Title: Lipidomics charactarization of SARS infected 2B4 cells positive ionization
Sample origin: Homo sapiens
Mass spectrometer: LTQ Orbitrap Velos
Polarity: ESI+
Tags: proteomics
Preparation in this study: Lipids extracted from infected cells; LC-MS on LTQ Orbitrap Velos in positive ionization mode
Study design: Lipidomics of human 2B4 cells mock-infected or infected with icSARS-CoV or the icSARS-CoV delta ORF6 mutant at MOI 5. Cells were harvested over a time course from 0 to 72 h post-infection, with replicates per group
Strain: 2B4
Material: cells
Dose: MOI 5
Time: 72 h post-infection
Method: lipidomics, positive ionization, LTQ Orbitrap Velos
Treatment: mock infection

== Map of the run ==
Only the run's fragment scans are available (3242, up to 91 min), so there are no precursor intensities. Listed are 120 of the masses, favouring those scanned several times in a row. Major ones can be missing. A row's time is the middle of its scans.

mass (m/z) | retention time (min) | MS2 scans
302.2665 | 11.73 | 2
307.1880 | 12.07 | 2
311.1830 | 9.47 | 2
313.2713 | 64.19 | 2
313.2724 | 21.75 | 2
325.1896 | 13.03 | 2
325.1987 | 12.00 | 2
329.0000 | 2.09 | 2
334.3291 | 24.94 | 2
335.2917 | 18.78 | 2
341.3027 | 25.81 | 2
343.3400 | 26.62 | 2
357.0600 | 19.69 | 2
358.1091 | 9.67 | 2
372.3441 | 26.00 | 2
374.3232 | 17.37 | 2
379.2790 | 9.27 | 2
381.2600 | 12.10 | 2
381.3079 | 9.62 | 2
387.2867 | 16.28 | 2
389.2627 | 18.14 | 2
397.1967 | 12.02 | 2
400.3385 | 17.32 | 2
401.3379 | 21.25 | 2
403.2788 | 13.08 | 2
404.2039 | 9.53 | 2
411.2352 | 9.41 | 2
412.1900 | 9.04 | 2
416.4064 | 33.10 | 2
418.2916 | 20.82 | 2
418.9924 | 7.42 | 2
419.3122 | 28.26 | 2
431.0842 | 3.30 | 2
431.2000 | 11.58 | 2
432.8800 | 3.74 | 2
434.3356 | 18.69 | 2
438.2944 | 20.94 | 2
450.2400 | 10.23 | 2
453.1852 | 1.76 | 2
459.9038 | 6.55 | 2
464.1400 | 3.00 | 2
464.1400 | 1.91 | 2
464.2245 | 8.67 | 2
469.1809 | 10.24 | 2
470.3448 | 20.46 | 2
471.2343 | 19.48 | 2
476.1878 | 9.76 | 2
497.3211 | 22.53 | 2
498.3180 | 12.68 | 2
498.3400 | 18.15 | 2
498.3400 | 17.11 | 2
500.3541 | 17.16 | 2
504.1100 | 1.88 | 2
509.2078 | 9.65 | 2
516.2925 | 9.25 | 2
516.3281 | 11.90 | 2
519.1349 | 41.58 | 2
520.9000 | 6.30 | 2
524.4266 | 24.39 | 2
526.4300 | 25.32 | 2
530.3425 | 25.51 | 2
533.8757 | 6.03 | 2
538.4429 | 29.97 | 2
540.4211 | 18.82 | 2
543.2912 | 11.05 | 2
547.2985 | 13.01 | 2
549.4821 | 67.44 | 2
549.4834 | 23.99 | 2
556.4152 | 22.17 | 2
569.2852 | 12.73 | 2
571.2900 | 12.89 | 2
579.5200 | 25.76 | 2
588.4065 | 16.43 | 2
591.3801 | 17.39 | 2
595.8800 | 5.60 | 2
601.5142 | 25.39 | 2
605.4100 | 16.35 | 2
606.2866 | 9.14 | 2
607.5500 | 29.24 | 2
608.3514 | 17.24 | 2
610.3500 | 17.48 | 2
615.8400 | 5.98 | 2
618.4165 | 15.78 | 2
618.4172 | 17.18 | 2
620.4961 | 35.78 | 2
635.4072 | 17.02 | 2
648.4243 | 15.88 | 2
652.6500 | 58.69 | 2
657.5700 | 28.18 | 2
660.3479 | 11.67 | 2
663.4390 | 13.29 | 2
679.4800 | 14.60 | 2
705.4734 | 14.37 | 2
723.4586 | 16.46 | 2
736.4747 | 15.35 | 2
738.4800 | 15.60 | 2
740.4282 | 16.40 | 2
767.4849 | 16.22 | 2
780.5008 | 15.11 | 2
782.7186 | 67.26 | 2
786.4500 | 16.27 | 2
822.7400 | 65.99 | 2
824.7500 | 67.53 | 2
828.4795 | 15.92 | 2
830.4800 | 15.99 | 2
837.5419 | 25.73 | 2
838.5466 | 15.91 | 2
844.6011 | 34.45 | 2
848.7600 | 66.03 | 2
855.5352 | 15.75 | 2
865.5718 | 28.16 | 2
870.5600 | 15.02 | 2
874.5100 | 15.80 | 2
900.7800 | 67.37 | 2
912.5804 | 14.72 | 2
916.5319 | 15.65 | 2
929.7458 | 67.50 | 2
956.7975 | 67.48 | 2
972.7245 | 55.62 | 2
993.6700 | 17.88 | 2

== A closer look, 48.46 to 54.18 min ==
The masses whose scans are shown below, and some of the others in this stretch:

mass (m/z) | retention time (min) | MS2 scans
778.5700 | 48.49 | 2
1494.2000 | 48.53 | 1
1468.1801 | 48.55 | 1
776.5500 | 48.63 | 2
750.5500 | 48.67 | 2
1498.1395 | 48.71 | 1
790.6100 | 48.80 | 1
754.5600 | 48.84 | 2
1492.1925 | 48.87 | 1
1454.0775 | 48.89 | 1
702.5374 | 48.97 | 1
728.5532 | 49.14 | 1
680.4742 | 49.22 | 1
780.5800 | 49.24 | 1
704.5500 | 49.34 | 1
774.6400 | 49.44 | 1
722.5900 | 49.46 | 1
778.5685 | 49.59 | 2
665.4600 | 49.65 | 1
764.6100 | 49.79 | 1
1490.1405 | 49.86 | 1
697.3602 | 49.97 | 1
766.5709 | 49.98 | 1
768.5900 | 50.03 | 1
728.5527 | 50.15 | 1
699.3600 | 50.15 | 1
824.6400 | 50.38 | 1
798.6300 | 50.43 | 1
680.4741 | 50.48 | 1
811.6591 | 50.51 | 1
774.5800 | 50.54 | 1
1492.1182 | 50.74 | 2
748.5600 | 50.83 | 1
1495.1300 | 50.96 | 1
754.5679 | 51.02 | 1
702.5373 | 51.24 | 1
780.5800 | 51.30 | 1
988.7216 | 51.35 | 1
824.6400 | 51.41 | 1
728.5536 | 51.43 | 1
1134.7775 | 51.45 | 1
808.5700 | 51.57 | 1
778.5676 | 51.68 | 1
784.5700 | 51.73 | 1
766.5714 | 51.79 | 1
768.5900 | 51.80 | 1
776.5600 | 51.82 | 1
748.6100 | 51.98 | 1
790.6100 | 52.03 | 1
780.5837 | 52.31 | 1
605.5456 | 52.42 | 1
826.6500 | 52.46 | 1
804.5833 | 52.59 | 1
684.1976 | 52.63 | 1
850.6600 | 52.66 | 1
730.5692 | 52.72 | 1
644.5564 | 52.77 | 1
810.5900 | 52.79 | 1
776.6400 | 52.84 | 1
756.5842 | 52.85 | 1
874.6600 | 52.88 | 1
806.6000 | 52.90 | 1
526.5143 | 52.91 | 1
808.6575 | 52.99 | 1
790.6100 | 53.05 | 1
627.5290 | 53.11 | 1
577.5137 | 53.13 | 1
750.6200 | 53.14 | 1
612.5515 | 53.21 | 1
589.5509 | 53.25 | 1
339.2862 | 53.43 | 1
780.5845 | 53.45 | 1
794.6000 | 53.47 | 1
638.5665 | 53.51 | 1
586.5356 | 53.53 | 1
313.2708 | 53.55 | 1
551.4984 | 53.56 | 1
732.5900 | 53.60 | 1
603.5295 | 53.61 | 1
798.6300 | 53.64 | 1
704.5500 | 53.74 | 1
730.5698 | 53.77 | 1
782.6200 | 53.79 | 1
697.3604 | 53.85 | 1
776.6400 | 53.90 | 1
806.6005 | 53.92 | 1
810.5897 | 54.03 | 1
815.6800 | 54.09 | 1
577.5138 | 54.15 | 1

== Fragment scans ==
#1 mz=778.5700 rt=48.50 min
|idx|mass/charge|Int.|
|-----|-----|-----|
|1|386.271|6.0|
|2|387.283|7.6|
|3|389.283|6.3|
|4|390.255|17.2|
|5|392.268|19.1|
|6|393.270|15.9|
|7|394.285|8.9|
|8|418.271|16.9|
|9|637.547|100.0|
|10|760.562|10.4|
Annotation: Ion formula probably C45H81NO7P+. A better scan would help confirm this.

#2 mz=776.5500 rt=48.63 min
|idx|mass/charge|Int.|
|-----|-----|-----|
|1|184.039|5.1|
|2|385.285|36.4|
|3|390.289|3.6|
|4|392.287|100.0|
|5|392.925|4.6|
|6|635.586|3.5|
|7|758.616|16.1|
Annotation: Ion formula probably C45H79NO7P+. Estimated probability 0.73.
Peak formulas, by exact mass:
- 392.287 = C24H40O4+•
- 184.039 = C11H6NO2+

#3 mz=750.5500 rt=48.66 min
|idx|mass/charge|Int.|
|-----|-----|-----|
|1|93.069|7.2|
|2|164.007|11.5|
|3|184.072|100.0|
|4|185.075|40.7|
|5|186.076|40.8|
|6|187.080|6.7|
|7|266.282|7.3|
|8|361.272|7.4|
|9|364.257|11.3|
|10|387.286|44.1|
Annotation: By mass alone: 93.069 C7H9+. Formula: undetermined. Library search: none.

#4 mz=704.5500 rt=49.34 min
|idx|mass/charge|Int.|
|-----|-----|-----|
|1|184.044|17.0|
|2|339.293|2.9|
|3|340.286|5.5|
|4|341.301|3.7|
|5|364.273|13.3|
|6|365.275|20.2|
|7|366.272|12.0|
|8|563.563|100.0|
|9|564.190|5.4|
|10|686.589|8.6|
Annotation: Formula candidates: C39H79NO7P+, score 0.23. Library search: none.

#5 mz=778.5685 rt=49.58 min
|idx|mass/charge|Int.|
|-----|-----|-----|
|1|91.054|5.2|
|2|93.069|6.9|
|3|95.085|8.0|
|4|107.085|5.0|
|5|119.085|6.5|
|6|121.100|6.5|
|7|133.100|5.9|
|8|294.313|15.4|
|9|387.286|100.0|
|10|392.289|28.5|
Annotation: The ion is C45H81NO7P+. Estimated probability 1.00. Likely class: Glycerophospholipids.
Peak formulas, by exact mass:
- 392.289 = C20H43NO4P+
- 387.286 = C25H39O3+
- 294.313 = C20H40N+
- 133.100 = C10H13+
- 121.100 = C9H13+
- 119.085 = C9H11+
- 107.085 = C8H11+
- 95.085 = C7H11+
- 93.069 = C7H9+
- 91.054 = C7H7+

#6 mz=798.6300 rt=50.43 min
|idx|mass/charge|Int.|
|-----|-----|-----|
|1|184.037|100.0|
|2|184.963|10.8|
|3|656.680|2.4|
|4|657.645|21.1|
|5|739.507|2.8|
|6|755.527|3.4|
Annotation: Ion formula probably C46H89NO7P+. A better scan would help confirm this. Estimated probability 0.70.
Peak formulas, by exact mass:
- 184.037 = C11H6NO2+

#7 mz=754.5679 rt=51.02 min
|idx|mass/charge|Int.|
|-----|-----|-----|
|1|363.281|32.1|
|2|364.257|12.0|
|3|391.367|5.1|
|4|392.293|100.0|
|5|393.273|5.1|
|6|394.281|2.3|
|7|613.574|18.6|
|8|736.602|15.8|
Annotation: Ion formula probably C43H81NO7P+. Estimated probability 0.50.
Peak formulas, by exact mass:
- 393.273 = C20H42O5P+
- 392.293 = C27H38NO+
- 364.257 = C18H39NO4P+

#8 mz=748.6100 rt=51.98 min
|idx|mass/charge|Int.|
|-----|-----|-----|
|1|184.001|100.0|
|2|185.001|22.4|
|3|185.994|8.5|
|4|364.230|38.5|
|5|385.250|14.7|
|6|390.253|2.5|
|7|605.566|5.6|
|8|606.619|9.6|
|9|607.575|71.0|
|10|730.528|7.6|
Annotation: Ion formula probably C42H87NO7P+.

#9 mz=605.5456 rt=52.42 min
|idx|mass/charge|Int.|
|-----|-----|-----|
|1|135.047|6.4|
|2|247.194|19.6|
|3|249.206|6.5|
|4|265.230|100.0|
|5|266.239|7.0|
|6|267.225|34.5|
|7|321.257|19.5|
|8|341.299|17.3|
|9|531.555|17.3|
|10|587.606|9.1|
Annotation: Ion formula probably C39H73O4+. A better scan would help confirm this.

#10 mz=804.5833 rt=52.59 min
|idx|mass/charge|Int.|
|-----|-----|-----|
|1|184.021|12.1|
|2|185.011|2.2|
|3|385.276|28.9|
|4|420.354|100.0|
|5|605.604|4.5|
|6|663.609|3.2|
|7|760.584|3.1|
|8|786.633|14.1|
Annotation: The ion is C47H83NO7P+. Estimated probability 0.97. Likely class: Glycerophospholipids. A better scan would help confirm this.
Peak formulas, by exact mass:
- 420.354 = C27H48O3+•

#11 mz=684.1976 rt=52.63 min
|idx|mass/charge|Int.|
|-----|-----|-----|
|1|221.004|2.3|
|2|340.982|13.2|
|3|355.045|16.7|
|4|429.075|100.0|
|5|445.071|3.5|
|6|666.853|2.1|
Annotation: Likely siloxane background ion. A better scan would help confirm this. Estimated probability 0.93.

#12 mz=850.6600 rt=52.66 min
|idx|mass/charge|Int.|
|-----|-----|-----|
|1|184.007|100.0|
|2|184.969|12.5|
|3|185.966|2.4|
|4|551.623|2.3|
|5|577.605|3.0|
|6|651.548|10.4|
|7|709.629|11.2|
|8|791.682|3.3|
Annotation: Tentatively the lipid PC 42:3 (C50H94NO8P, [M+H-H2O]+). A better scan would help confirm this. Estimated probability 0.64.

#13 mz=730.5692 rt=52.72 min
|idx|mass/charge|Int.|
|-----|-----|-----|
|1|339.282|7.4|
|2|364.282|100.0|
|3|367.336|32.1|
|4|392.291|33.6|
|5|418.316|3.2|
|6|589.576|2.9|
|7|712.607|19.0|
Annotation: Ion formula probably C41H81NO7P+. Estimated probability 0.84. Likely class: Glycerophospholipids. A better scan would help confirm this.
Peak formulas, by exact mass:
- 367.336 = C27H43+
- 364.282 = C22H38NO3+

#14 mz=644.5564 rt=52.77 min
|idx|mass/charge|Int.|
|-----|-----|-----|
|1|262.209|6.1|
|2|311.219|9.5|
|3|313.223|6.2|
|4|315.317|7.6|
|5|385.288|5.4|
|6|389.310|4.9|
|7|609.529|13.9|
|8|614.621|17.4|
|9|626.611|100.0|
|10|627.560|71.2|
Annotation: Ion formula probably C41H74NO4+. A better scan would help confirm this. Much of the strong signal is not assigned to this ion.

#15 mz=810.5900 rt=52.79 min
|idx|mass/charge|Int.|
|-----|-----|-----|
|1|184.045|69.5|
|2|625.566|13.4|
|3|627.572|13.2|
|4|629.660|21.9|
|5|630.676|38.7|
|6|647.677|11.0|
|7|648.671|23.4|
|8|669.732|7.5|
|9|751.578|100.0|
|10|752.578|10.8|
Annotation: Ion formula probably C46H85NO8P+. A better scan would help confirm this.

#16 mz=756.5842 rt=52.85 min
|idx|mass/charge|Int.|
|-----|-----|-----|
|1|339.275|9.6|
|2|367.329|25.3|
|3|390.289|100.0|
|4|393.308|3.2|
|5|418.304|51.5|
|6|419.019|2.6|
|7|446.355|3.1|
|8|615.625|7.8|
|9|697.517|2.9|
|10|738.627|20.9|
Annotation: Ion formula probably C43H83NO7P+. Estimated probability 0.61.
Peak formulas, by exact mass:
- 418.304 = C22H45NO4P+

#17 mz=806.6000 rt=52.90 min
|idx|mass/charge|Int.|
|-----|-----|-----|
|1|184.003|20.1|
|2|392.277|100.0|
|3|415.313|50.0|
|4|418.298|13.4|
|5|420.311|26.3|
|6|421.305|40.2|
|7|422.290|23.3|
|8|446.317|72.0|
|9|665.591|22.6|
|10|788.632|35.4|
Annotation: Ion formula probably C47H85NO7P+. A better scan would help confirm this. Estimated probability 0.72.
Peak formulas, by exact mass:
- 422.290 = C25H43O3P+•
- 392.277 = C23H38NO4+

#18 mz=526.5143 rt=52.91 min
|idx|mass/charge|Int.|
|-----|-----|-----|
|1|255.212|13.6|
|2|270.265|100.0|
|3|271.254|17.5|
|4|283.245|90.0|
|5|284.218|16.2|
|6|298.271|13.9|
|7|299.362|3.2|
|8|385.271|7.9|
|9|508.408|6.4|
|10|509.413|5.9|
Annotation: Ion formula probably C33H68NO3+. A better scan would help confirm this.

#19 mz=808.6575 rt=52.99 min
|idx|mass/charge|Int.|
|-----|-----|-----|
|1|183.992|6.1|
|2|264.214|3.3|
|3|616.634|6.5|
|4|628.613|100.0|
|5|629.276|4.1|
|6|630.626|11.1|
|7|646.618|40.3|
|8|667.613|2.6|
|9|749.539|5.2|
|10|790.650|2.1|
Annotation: Ion formula probably C48H90NO8+. A better scan would help confirm this. Estimated probability 0.85.
Peak formulas, by exact mass:
- 628.613 = C43H80O2+•
- 616.634 = C42H82NO+

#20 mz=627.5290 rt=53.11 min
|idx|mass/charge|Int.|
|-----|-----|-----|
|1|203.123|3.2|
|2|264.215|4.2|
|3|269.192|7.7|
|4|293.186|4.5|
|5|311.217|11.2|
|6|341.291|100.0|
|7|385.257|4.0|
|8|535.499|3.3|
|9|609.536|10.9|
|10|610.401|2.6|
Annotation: Ion formula probably C41H71O4+. A better scan would help confirm this. Much of the strong signal is not assigned to this ion.

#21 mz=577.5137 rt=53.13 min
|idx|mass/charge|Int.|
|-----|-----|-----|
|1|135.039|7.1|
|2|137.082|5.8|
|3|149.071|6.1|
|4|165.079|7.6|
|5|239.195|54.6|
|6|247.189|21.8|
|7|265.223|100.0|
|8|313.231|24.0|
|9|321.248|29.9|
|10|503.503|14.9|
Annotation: Ion formula probably C37H69O4+. A better scan would help confirm this.

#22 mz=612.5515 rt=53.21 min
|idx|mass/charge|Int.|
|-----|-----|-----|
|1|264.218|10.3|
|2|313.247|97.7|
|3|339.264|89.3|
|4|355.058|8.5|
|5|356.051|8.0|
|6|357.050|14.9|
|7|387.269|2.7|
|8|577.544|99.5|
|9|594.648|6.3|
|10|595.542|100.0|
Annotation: The ion is C37H74NO5+. A better scan would help confirm this. Much of the strong signal is not assigned to this ion.

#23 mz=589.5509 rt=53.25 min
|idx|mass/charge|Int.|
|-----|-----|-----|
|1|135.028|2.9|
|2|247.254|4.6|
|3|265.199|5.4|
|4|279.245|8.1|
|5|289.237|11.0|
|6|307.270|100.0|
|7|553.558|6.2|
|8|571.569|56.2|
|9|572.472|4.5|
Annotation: The ion is C39H73O3+. A better scan would help confirm this. Much of the strong signal is not assigned to this ion.

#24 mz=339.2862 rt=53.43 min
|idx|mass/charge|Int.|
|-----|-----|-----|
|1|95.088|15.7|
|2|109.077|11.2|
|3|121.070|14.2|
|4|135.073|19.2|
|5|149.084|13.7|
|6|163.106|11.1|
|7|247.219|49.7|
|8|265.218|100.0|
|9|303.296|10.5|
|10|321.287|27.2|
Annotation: Ion formula probably C21H39O3+. A better scan would help confirm this. Much of the strong signal is not assigned to this ion.

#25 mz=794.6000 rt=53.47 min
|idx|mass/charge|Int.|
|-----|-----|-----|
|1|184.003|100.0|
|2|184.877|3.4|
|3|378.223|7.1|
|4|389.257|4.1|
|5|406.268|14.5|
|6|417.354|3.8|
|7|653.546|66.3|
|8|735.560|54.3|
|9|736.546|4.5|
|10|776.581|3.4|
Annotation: Ion formula probably C46H85NO7P+. A better scan would help confirm this. Estimated probability 0.69.
Peak formulas, by exact mass:
- 735.560 = C44H80O6P+ (loss of C2H5NO)
- 406.268 = C20H41NO5P+

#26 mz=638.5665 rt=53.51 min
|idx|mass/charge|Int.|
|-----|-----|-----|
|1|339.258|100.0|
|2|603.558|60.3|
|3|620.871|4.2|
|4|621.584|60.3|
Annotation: Ion formula probably C39H76NO5+. A better scan would help confirm this.

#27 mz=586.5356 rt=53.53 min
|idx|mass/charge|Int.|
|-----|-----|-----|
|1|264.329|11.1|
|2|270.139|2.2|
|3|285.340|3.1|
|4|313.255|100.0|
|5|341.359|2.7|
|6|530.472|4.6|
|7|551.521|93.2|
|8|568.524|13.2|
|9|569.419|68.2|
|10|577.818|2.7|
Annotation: Ion formula probably C35H72NO5+. A better scan would help confirm this.

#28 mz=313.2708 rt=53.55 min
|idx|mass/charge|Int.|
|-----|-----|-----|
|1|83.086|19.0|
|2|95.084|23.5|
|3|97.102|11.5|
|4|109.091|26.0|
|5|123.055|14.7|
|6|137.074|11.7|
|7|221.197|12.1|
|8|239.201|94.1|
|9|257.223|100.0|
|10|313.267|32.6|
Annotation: Ion formula probably C19H37O3+. A better scan would help confirm this. Much of the strong signal is not assigned to this ion.

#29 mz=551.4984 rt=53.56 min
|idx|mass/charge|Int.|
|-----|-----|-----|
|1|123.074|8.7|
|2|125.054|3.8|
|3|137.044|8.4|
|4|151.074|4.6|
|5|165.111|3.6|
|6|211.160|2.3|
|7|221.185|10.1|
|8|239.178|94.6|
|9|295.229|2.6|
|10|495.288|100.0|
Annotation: The ion is C35H67O4+. A better scan would help confirm this.

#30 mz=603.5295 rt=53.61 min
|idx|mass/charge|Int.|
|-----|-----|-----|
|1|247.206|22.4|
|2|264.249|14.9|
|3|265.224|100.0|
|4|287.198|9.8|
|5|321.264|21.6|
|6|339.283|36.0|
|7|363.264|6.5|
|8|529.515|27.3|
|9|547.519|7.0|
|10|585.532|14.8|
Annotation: Ion formula probably C39H71O4+.

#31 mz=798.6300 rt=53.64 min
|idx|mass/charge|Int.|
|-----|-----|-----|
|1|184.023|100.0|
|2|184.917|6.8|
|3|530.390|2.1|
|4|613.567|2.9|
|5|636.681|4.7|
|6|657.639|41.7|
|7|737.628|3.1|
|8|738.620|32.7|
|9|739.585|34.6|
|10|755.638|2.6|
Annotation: Ion formula probably C46H89NO7P+. A better scan would help confirm this.

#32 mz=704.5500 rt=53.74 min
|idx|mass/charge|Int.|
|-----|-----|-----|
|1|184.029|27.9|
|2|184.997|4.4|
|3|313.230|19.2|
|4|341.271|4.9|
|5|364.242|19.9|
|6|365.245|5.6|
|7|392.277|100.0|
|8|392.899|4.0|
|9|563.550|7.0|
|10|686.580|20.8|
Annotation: Ion formula probably C39H79NO7P+. A better scan would help confirm this.

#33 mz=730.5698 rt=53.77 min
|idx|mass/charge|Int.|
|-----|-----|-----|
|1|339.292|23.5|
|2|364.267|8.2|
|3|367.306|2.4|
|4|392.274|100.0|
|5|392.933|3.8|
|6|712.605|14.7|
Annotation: The ion is C41H81NO7P+. A better scan would help confirm this.

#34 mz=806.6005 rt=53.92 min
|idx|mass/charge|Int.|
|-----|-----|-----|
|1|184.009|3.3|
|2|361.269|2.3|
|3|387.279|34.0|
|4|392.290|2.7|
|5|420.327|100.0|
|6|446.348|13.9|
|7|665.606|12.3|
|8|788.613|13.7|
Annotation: Ion formula probably C47H85NO7P+.

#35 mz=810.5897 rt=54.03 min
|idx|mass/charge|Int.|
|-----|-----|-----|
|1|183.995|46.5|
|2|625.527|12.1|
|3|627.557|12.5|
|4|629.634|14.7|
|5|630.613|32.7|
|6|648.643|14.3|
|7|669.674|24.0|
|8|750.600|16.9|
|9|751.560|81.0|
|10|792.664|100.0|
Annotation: Ion formula probably C46H85NO8P+. A better scan would help confirm this.

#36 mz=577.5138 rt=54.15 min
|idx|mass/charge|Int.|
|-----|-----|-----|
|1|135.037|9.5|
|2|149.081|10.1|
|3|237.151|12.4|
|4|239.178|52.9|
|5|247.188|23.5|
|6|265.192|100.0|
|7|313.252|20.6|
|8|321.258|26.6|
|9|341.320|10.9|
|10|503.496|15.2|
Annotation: Ion formula probably C37H69O4+. A better scan would help confirm this. Estimated probability 0.63.
Peak formulas, by exact mass:
- 313.252 = C22H33O+
- 265.192 = C20H25+
- 247.188 = C13H27O4+
- 239.178 = C18H23+

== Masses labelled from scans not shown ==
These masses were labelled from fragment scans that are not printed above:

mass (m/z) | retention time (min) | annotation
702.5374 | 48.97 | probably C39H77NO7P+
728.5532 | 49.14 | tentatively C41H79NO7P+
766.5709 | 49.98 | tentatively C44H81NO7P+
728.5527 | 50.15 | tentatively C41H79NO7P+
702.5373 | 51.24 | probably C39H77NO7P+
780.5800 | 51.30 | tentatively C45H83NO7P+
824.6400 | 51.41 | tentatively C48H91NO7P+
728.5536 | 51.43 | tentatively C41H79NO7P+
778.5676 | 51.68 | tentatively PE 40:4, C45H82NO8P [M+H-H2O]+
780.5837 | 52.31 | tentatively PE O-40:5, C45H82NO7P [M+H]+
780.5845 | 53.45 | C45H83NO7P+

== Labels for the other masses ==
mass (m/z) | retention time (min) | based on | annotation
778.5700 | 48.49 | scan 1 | tentatively C45H81NO7P+
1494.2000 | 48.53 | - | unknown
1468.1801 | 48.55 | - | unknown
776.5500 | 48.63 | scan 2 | tentatively C45H79NO7P+
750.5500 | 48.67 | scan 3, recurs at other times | unknown (perhaps background, or a peak's tail)
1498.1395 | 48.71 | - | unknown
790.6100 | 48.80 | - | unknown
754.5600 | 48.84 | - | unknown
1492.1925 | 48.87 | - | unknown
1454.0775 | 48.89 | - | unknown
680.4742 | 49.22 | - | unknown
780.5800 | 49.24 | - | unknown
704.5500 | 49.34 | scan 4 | unknown
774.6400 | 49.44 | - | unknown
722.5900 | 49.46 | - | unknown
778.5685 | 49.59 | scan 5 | C45H81NO7P+
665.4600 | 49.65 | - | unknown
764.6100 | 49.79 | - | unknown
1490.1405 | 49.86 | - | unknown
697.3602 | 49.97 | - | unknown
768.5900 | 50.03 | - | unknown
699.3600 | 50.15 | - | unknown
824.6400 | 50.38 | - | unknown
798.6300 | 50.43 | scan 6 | tentatively C46H89NO7P+
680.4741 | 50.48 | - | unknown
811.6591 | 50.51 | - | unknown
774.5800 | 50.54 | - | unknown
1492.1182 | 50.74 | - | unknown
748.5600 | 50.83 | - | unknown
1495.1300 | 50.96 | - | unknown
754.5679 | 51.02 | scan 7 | tentatively C43H81NO7P+
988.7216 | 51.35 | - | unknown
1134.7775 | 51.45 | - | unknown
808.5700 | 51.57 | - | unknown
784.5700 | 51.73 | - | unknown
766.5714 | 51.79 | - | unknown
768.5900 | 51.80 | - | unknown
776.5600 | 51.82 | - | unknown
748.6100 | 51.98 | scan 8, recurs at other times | tentatively C42H87NO7P+ (perhaps background, or a peak's tail)
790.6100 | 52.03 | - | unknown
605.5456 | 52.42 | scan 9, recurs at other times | tentatively C39H73O4+ (perhaps background, or a peak's tail)
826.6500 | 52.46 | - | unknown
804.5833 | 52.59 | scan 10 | probably C47H83NO7P+
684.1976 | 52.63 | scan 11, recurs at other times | probably a siloxane background ion (perhaps background, or a peak's tail)
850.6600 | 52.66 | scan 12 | tentatively PC 42:3, C50H94NO8P [M+H-H2O]+
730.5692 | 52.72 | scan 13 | tentatively C41H81NO7P+
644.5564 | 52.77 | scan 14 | tentatively C41H74NO4+ (the spectrum may be mixed)
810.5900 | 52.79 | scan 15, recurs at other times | tentatively C46H85NO8P+ (perhaps background, or a peak's tail)
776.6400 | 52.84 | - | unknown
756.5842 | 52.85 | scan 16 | tentatively C43H83NO7P+
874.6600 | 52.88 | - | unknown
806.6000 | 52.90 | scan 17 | tentatively C47H85NO7P+
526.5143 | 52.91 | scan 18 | tentatively C33H68NO3+
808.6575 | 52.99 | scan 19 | tentatively C48H90NO8+
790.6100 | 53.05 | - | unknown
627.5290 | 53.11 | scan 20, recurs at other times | tentatively C41H71O4+ (the spectrum may be mixed) (perhaps background, or a peak's tail)
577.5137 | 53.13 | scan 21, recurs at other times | tentatively C37H69O4+ (perhaps background, or a peak's tail)
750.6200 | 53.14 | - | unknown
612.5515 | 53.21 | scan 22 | probably C37H74NO5+ (the spectrum may be mixed)
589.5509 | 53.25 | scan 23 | probably C39H73O3+ (the spectrum may be mixed)
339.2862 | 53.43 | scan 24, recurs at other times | tentatively C21H39O3+ (the spectrum may be mixed) (perhaps background, or a peak's tail)
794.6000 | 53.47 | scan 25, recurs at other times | tentatively C46H85NO7P+ (perhaps background, or a peak's tail)
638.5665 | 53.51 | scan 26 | tentatively C39H76NO5+
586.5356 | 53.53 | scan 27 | tentatively C35H72NO5+
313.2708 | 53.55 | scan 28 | tentatively C19H37O3+ (the spectrum may be mixed)
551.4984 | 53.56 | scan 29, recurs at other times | probably C35H67O4+ (perhaps background, or a peak's tail)
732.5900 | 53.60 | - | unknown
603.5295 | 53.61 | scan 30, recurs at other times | tentatively C39H71O4+ (perhaps background, or a peak's tail)
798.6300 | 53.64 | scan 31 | tentatively C46H89NO7P+
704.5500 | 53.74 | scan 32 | tentatively C39H79NO7P+
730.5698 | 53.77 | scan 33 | probably C41H81NO7P+
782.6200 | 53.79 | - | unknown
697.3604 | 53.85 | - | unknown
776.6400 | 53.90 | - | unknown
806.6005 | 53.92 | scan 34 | tentatively C47H85NO7P+
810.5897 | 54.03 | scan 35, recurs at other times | tentatively C46H85NO8P+ (perhaps background, or a peak's tail)
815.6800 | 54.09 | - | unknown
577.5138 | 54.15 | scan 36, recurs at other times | tentatively C37H69O4+ (perhaps background, or a peak's tail)